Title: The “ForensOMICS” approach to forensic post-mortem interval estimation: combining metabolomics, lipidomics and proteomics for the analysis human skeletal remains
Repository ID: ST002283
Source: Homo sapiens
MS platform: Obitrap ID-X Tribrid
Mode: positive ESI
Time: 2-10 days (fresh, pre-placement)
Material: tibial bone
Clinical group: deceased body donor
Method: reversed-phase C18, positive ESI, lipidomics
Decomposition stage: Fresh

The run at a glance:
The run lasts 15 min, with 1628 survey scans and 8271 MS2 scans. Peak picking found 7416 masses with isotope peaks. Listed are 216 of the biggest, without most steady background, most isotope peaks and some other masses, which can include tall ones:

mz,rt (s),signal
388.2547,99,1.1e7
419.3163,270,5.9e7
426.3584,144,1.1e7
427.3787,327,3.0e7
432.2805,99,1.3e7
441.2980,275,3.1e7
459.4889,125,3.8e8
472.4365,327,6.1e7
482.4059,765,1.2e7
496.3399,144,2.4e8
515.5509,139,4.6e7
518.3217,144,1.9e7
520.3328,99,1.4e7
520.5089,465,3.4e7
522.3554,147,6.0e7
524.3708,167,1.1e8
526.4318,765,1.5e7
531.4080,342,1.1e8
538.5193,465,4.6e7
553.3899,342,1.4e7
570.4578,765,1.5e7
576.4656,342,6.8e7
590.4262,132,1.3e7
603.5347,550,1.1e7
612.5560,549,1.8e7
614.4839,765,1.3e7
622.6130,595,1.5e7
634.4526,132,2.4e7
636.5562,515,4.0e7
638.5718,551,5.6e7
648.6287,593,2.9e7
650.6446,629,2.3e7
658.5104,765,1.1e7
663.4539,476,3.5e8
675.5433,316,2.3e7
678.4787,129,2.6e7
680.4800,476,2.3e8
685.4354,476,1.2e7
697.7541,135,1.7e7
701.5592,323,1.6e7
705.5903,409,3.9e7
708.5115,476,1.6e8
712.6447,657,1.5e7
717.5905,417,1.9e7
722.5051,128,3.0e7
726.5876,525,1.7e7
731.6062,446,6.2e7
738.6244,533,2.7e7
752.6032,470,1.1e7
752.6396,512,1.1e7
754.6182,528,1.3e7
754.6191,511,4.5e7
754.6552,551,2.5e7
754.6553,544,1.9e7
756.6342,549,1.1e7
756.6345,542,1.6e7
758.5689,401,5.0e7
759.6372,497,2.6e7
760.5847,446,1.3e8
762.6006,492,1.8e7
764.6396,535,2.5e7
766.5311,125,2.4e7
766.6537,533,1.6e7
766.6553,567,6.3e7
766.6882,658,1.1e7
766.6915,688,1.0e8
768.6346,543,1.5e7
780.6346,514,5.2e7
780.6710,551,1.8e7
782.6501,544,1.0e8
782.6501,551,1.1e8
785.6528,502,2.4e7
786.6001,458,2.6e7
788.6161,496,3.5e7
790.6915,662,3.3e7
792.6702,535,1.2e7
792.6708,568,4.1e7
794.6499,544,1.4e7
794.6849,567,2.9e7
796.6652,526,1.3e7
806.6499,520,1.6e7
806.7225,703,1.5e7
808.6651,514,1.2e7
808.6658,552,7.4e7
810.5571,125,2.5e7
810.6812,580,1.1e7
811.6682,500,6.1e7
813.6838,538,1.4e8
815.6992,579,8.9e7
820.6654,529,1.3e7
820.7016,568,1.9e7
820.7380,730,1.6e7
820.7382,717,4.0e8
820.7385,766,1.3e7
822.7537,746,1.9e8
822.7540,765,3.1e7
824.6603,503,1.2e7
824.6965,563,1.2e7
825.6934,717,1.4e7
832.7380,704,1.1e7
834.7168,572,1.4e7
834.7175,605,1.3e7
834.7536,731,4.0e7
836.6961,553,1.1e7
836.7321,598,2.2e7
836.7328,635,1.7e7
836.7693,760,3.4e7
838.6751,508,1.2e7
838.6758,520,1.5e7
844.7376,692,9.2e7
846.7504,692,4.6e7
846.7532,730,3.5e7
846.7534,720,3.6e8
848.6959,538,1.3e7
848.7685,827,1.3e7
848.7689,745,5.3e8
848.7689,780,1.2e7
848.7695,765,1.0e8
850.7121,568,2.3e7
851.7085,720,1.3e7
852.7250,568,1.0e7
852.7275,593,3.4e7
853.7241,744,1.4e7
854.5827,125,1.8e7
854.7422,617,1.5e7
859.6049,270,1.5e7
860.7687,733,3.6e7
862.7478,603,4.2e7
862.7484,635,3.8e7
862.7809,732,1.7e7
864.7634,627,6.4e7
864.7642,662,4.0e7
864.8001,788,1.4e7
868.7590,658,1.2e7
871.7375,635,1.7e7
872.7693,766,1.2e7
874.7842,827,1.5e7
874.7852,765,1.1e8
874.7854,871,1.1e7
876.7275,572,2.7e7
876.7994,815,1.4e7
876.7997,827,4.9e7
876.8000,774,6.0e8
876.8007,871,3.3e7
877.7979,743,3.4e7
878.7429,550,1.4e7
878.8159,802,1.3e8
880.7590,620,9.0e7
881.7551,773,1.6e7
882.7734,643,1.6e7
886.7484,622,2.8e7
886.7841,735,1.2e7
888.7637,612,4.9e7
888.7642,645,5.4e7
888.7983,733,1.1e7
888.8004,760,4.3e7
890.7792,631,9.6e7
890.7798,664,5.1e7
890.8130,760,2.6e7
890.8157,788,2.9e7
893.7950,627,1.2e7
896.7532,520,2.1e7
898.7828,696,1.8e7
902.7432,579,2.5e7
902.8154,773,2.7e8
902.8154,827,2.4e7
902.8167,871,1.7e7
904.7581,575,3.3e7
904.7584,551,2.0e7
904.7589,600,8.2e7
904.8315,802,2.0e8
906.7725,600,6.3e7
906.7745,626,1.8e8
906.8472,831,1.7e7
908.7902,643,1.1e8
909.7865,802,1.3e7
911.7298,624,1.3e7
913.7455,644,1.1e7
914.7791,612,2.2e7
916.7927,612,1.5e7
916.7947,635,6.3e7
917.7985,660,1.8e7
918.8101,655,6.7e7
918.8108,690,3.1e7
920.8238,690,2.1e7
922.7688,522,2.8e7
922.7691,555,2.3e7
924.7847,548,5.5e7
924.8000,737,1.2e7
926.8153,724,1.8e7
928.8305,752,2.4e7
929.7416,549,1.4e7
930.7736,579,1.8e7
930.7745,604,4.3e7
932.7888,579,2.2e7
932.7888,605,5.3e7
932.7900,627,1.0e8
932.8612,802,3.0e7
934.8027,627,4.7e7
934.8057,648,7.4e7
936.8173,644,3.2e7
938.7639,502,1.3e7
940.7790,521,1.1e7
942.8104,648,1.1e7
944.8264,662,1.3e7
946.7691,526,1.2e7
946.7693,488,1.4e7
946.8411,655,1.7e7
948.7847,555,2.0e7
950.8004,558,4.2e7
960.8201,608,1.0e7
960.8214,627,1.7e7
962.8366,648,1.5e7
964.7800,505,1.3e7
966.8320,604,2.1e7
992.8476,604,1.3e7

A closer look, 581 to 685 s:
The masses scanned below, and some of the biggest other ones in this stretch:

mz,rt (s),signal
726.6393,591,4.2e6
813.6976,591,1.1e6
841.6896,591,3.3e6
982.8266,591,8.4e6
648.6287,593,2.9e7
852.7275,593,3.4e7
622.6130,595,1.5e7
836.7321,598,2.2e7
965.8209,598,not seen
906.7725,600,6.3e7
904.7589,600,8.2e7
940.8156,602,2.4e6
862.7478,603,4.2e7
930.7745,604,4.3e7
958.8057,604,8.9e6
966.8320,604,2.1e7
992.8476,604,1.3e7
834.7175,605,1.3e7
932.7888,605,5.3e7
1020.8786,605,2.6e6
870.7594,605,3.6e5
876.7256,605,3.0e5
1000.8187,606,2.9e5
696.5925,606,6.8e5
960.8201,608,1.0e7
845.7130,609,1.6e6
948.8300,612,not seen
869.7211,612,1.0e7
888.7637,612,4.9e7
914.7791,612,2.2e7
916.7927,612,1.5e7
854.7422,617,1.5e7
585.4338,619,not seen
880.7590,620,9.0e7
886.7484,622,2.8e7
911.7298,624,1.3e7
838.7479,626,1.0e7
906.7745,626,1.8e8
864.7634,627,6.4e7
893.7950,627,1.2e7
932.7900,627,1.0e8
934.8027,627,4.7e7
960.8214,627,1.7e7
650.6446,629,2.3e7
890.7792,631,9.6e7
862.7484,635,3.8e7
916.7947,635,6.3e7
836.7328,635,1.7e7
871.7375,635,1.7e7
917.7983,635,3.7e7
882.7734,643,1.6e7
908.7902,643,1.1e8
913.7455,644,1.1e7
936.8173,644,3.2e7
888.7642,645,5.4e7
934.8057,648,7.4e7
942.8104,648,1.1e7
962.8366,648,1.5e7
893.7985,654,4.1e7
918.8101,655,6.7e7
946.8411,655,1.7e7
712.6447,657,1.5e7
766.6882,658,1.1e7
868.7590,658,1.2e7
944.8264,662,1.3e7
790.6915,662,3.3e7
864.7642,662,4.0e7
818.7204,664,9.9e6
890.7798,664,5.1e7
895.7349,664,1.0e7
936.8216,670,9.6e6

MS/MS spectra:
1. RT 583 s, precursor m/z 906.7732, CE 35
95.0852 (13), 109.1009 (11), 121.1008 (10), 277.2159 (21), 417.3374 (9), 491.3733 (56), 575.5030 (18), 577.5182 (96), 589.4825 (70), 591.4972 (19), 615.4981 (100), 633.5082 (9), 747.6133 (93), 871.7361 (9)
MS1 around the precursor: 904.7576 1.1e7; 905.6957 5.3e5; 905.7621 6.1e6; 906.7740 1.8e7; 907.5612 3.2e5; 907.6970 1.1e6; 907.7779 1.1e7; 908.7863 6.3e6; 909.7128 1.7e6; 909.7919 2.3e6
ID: Tentative: TG 52:3;O2 (C55H100O8, [M+NH4]+). Belongs to triacylglycerol.
Peak formulas, by exact mass:
277.2159: C18H29O2+
491.3733: C30H51O5+
575.5030: C37H67O4+
577.5182: C37H69O4+
589.4825: C37H65O5+
747.6133: C46H83O7+ (loss of C9H21NO)

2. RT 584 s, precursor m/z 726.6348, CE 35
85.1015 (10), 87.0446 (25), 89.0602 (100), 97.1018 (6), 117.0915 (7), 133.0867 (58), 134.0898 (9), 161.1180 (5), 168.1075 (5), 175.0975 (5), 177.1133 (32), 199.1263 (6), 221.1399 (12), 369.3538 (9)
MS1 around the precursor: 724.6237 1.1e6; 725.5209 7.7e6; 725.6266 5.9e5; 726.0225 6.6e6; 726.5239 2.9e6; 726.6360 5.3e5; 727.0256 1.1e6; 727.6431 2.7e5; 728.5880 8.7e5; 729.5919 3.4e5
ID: Small ions: 117.0915 C6H13O2+, 89.0602 C4H9O2+, 87.0446 C4H7O2+, 85.1015 C6H13+. Often a marker: 89.0602 (polyethylene glycol unit); isomers are possible. The spectrum may be mixed.

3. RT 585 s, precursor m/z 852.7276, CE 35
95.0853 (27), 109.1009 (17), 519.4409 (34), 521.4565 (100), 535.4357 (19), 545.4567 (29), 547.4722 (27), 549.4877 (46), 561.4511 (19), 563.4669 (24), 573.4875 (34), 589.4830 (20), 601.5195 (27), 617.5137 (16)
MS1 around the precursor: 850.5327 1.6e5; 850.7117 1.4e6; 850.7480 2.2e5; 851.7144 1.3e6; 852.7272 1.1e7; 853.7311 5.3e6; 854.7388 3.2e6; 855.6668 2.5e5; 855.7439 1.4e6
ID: Ion C51H98NO8+, likely [M+NH4]+ of C51H94O8; structure open. (p = 0.72).
Peak formulas, by exact mass:
95.0853: C7H11+
109.1009: C8H13+
519.4409: C33H59O4+
521.4565: C33H61O4+
535.4357: C33H59O5+
547.4722: C35H63O4+
549.4877: C35H65O4+
563.4669: C35H63O5+

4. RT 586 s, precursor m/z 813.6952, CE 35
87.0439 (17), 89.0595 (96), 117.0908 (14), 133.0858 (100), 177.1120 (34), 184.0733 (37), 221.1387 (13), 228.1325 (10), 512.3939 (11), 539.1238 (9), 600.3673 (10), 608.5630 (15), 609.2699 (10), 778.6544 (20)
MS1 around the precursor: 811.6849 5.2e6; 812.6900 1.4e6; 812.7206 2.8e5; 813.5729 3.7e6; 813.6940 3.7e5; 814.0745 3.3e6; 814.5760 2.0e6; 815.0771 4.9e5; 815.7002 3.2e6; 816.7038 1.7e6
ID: Small ions: 117.0908 C6H13O2+, 89.0595 C4H9O2+, 87.0439 C4H7O2+. Often a marker: 89.0595 (polyethylene glycol unit); isomers are possible. The spectrum may be mixed.

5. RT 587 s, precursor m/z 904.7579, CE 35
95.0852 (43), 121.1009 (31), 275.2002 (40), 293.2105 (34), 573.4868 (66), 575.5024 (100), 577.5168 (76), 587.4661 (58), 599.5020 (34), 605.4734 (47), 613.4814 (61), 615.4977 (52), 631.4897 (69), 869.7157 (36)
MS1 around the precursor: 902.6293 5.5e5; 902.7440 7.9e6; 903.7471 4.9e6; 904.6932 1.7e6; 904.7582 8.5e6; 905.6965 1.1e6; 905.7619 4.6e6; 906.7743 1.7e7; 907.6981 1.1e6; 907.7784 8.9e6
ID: Ion formula probably C55H102NO8+.
Peak formulas, by exact mass:
95.0852: C7H11+
121.1009: C9H13+
275.2002: C18H27O2+
293.2105: C18H29O3+
573.4868: C37H65O4+
575.5024: C37H67O4+
577.5168: C37H69O4+
587.4661: C37H63O5+
599.5020: C39H67O4+
615.4977: C39H67O5+
631.4897: C39H67O6+

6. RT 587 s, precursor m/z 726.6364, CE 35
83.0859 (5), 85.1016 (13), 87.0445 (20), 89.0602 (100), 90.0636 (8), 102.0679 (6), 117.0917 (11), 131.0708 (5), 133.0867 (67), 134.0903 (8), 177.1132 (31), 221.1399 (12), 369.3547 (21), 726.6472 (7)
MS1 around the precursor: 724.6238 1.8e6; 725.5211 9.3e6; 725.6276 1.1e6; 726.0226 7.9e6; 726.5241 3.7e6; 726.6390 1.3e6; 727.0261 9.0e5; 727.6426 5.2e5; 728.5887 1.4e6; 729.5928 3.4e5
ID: Small ions: 89.0602 C4H9O2+, 87.0445 C4H7O2+, 85.1016 C6H13+, 83.0859 C6H11+. Often a marker: 89.0602 (polyethylene glycol unit); isomers are possible. The spectrum may be mixed.

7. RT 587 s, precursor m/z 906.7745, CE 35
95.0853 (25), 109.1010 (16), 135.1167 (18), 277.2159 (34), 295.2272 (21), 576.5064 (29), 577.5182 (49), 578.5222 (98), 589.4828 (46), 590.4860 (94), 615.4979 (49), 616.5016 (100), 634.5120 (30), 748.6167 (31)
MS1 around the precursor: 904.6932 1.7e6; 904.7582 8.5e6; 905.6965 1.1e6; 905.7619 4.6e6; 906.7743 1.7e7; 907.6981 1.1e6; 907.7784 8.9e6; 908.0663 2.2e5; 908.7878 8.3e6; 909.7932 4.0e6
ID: Composition C55H104NO8+; not identified further.

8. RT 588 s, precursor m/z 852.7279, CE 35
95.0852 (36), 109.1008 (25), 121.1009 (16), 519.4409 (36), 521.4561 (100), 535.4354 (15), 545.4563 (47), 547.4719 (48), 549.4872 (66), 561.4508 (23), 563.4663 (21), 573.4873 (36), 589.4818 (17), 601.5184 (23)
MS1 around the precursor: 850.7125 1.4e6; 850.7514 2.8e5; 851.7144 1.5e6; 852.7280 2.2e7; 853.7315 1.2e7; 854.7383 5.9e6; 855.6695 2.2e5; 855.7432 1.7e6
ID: Ion C51H98NO8+, likely [M+NH4]+ of C51H94O8; structure open. (p = 0.72).
Peak formulas, by exact mass:
95.0852: C7H11+
109.1008: C8H13+
121.1009: C9H13+
519.4409: C33H59O4+
521.4561: C33H61O4+
535.4354: C33H59O5+
547.4719: C35H63O4+
549.4872: C35H65O4+
563.4663: C35H63O5+

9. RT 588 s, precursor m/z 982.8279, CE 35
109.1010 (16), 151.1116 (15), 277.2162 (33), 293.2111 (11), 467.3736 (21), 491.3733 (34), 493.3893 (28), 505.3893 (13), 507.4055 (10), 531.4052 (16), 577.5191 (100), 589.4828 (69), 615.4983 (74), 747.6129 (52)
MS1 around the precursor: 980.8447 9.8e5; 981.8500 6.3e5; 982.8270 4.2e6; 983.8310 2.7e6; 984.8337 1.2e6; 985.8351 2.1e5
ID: Small ions: 151.1116 C10H15O+, 109.1010 C8H13+.

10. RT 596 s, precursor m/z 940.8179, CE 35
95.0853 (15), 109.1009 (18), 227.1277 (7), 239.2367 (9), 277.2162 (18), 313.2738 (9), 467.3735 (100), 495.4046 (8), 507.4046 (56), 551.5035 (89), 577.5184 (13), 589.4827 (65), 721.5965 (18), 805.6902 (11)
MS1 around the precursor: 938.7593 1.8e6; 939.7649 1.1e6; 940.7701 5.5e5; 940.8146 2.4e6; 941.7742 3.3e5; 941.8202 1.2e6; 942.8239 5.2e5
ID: Small ions: 109.1009 C8H13+, 95.0853 C7H11+.

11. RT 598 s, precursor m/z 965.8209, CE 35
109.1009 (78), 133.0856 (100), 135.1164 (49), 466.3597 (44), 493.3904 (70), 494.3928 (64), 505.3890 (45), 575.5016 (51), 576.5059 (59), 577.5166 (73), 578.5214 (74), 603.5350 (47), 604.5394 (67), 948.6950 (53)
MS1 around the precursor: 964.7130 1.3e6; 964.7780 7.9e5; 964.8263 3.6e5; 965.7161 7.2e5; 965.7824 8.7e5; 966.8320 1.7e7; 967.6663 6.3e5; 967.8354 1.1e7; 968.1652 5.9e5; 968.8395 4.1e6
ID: Small ions: 135.1164 C10H15+, 109.1009 C8H13+.

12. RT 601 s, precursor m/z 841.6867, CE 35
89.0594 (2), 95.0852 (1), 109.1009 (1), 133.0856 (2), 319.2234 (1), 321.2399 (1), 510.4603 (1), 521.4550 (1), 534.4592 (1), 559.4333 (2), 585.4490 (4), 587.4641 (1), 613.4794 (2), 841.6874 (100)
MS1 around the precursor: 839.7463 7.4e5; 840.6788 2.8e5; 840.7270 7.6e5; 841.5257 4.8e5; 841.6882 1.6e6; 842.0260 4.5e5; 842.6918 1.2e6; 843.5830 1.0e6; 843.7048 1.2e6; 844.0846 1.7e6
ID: Ion formula probably C51H94NaO7+.
Peak formulas, by exact mass:
95.0852: C7H11+
109.1009: C8H13+
319.2234: C18H32NaO3+
321.2399: C18H34NaO3+
585.4490: C35H62NaO5+
613.4794: C37H66NaO5+
841.6874: precursor

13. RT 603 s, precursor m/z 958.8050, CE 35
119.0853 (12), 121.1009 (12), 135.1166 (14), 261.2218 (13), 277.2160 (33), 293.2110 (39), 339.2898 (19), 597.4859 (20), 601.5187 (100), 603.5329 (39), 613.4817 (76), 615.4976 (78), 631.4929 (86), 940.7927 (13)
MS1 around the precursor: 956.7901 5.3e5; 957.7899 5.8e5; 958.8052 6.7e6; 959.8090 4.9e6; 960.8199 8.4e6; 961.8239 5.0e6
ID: Ion C59H108NO8+, likely [M+NH4]+ of C59H104O8; structure open. (p = 0.84).
Peak formulas, by exact mass:
119.0853: C9H11+
121.1009: C9H13+
135.1166: C10H15+
261.2218: C18H29O+
277.2160: C18H29O2+
293.2110: C18H29O3+
339.2898: C21H39O3+
597.4859: C39H65O4+
601.5187: C39H69O4+
603.5329: C39H71O4+
613.4817: C39H65O5+
615.4976: C39H67O5+
631.4929: C39H67O6+
940.7927: C59H106NO7+ (loss of H2O)

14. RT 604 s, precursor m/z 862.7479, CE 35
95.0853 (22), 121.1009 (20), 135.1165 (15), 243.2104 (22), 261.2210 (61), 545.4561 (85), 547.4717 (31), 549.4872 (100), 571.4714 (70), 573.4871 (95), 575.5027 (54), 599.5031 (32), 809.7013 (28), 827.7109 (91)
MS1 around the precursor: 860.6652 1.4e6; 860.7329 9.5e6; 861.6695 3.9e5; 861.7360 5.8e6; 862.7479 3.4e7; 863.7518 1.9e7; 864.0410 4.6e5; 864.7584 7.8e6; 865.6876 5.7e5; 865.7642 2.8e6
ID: Ion C53H100NO7+, likely [M+NH4]+ of C53H96O7; structure open. (p = 0.97). Class: Glycerolipids.
Peak formulas, by exact mass:
95.0853: C7H11+
121.1009: C9H13+
135.1165: C10H15+
243.2104: C18H27+
261.2210: C18H29O+
545.4561: C35H61O4+
547.4717: C35H63O4+
549.4872: C35H65O4+
573.4871: C37H65O4+
575.5027: C37H67O4+
809.7013: C53H93O5+ (loss of 2 H2O + NH3)
827.7109: C53H95O6+ (loss of H2O + NH3)

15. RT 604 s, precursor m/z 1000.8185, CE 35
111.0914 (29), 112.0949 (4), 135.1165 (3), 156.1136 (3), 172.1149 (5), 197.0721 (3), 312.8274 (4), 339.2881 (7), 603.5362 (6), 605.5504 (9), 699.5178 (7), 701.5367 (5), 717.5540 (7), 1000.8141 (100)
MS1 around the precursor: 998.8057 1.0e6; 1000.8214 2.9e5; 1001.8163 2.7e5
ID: Small ions: 135.1165 C10H15+, 111.0914 C6H11N2+.

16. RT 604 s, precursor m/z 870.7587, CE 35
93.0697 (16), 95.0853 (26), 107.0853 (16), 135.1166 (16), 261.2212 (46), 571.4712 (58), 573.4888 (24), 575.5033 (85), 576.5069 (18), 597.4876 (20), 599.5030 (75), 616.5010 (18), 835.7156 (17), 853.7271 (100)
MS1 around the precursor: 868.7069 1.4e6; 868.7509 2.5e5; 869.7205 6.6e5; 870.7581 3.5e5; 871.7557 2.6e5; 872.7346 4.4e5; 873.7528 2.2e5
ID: Small ions: 135.1166 C10H15+, 107.0853 C8H11+, 95.0853 C7H11+, 93.0697 C7H9+.

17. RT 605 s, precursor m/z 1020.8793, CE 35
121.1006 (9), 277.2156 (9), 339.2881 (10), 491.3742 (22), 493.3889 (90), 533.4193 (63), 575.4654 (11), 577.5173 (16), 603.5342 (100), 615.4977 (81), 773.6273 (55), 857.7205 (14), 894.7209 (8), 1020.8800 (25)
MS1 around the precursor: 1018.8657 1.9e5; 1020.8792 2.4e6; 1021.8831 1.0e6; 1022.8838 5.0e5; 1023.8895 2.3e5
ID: Small ions: 121.1006 C9H13+.

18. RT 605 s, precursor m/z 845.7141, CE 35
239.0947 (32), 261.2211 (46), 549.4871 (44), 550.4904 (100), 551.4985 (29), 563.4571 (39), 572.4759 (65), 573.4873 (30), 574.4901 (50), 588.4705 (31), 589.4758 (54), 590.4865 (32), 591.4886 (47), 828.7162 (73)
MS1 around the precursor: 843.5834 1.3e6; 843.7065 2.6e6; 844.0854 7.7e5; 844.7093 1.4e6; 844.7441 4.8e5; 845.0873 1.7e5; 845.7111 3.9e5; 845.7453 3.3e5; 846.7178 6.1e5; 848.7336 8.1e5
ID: Not annotated. The spectrum may be mixed.

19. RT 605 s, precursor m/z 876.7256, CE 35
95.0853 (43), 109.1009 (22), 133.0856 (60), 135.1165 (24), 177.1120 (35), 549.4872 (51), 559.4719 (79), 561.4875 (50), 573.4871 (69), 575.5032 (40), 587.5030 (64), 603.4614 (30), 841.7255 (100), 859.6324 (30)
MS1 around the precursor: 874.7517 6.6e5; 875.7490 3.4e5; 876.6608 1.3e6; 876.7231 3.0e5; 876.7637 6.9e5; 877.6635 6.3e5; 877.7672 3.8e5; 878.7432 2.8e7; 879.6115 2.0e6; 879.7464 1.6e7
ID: Ion formula probably C53H98NO8+. The call may need more than this one scan. (p = 0.51) The spectrum may be mixed.
Peak formulas, by exact mass:
95.0853: C7H11+
109.1009: C8H13+
135.1165: C10H15+
549.4872: C35H65O4+
559.4719: C36H63O4+
561.4875: C36H65O4+
573.4871: C37H65O4+
575.5032: C37H67O4+
587.5030: C38H67O4+
603.4614: C37H63O6+

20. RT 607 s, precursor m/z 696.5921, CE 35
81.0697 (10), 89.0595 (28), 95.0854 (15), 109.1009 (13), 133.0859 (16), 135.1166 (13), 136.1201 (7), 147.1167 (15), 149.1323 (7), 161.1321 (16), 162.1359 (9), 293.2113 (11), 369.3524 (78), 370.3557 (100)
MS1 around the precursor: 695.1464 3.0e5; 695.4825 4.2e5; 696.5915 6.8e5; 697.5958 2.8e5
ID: Ion formula probably C45H78NO4+. (p = 0.76).
Peak formulas, by exact mass:
81.0697: C6H9+
95.0854: C7H11+
109.1009: C8H13+
135.1166: C10H15+
147.1167: C11H15+
149.1323: C11H17+
161.1321: C12H17+
293.2113: C18H29O3+
369.3524: C27H45+

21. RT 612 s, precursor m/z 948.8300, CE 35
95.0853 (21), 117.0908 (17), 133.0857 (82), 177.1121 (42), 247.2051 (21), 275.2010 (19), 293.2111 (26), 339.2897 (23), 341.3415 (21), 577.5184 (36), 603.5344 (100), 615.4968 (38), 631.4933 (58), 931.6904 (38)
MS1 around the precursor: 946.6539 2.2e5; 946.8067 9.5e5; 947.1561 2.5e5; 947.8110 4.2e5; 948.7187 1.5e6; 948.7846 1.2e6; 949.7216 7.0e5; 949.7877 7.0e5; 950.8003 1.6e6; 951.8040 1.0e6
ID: Small ions: 117.0908 C6H13O2+, 95.0853 C7H11+.

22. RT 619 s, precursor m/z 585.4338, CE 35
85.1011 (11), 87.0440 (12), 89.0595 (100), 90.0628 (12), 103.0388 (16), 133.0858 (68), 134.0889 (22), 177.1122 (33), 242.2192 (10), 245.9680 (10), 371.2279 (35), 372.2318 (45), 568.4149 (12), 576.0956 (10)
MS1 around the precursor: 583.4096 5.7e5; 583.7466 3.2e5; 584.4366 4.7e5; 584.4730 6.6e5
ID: Small ions: 103.0388 C4H7O3+, 89.0595 C4H9O2+, 87.0440 C4H7O2+, 85.1011 C6H13+. Often a marker: 89.0595 (polyethylene glycol unit); isomers are possible.

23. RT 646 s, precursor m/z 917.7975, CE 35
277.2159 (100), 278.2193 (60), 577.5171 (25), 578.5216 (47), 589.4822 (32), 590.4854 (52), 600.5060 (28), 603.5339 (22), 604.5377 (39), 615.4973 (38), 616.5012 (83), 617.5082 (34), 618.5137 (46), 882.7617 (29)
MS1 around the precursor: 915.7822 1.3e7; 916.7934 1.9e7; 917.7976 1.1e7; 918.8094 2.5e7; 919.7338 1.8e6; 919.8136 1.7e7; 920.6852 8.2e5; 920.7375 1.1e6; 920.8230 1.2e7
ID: Ion formula probably C57H106NO7+. What was isolated is the M+1 isotope of that ion.

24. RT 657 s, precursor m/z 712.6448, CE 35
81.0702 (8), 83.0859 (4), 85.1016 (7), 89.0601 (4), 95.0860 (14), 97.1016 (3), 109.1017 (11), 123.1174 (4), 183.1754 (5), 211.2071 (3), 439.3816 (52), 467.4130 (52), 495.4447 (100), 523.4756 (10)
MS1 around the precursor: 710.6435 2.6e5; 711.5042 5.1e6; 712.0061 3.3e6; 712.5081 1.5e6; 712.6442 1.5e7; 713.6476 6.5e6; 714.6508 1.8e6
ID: Composition C43H86NO6+; not identified further. This scan alone may not settle the call.

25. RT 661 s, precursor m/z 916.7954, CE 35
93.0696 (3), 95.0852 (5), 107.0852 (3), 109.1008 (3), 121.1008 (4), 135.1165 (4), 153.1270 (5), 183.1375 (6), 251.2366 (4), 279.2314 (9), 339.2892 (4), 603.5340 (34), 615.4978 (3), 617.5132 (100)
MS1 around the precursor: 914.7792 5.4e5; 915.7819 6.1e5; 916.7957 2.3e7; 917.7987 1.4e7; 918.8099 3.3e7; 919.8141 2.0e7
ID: Ion formula probably C57H106NO7+.
Peak formulas, by exact mass:
95.0852: C7H11+
135.1165: C10H15+
153.1270: C10H17O+
183.1375: C11H19O2+
251.2366: C17H31O+
279.2314: C18H31O2+
339.2892: C21H39O3+
603.5340: C39H71O4+
617.5132: C39H69O5+

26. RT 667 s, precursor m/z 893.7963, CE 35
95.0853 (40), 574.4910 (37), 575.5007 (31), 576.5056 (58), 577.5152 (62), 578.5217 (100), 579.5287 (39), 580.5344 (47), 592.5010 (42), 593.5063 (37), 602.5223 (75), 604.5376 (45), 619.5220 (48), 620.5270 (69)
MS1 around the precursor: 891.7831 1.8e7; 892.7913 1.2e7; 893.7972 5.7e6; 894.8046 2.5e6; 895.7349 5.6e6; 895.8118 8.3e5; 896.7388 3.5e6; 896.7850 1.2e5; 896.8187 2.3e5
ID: Ion formula probably C55H106NO7+. What was isolated is the M+1 isotope of that ion.

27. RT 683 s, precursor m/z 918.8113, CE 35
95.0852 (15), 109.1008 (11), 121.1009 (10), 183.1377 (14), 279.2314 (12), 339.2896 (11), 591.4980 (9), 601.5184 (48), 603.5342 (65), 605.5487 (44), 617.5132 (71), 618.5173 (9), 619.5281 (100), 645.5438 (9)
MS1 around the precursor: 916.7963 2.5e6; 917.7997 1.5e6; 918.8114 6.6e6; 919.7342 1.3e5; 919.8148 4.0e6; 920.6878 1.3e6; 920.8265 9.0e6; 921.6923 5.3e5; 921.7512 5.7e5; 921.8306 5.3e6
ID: Ion C57H108NO7+, likely [M+NH4]+ of C57H104O7; structure open. (p = 0.97). Class: Glycerolipids.
Peak formulas, by exact mass:
95.0852: C7H11+
109.1008: C8H13+
121.1009: C9H13+
183.1377: C11H19O2+
279.2314: C18H31O2+
339.2896: C21H39O3+
591.4980: C37H67O5+
601.5184: C39H69O4+
603.5342: C39H71O4+
605.5487: C39H73O4+
617.5132: C39H69O5+
619.5281: C39H71O5+
645.5438: C41H73O5+

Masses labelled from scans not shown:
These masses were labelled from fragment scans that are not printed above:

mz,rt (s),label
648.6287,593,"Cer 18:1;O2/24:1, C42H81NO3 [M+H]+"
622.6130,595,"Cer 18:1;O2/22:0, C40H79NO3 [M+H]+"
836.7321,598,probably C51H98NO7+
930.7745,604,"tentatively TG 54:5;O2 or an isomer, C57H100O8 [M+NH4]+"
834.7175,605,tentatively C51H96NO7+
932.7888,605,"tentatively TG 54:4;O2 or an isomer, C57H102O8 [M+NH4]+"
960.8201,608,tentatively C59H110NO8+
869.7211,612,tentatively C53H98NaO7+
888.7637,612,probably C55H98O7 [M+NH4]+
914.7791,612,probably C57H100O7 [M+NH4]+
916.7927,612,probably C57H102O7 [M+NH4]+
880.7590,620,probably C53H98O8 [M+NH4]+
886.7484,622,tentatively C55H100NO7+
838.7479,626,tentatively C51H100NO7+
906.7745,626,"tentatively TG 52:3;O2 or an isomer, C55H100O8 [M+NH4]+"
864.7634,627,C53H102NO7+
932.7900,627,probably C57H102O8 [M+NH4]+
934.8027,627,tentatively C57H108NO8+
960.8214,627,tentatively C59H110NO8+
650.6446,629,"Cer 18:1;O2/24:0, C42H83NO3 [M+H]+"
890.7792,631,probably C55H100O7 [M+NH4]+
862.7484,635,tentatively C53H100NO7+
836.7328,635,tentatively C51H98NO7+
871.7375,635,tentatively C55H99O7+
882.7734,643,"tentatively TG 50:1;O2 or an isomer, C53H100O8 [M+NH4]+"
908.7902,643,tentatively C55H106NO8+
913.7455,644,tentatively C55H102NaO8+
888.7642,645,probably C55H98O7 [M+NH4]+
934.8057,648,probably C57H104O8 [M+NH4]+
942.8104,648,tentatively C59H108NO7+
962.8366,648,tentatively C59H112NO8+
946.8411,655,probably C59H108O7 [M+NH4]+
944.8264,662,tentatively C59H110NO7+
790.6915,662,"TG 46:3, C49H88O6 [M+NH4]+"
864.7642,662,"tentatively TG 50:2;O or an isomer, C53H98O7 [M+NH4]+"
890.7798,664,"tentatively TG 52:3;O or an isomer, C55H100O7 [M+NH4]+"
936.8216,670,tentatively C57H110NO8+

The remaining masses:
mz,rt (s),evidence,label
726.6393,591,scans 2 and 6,unknown
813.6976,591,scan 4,unknown
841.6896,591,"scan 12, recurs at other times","tentatively C51H94NaO7+ (perhaps background, or a peak's tail)"
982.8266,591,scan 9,unknown
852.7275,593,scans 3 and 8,probably C51H94O8 [M+NH4]+
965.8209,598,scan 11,unknown
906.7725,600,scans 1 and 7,"tentatively TG 52:3;O2 or an isomer, C55H100O8 [M+NH4]+"
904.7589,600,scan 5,tentatively C55H102NO8+
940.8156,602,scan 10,unknown
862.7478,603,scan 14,probably C53H96O7 [M+NH4]+
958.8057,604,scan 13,probably C59H104O8 [M+NH4]+
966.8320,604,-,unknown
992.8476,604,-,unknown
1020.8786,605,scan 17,unknown
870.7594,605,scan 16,unknown
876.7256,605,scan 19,tentatively C53H98NO8+ (the spectrum may be mixed)
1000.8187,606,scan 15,unknown
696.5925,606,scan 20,tentatively C45H78NO4+
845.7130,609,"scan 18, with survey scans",probably an isotope peak of 843.7065
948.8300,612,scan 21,unknown
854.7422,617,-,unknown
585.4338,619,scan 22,unknown
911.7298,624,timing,probably [M+Na]+ of the molecule that gives 906.7745 (tentatively TG 52:3;O2 or an isomer)
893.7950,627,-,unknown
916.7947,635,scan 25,tentatively C57H106NO7+
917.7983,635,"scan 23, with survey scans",probably an isotope peak of 916.7947
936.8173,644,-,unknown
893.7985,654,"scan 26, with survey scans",probably an isotope peak of 892.7948
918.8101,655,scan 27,probably C57H104O7 [M+NH4]+
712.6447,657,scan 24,probably C43H86NO6+
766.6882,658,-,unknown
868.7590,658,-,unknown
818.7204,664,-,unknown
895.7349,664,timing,probably [M+Na]+ of the molecule that gives 890.7798 (tentatively TG 52:3;O or an isomer)

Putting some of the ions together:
- At 626 s, 2 masses probably come from one molecule, tentatively TG 52:3;O2 or an isomer (C55H100O8): 906.7745 [M+NH4]+ and 911.7298 [M+Na]+.
- At 664 s, 2 masses probably come from one molecule, tentatively TG 52:3;O or an isomer (C55H100O7): 890.7798 [M+NH4]+ and 895.7349 [M+Na]+.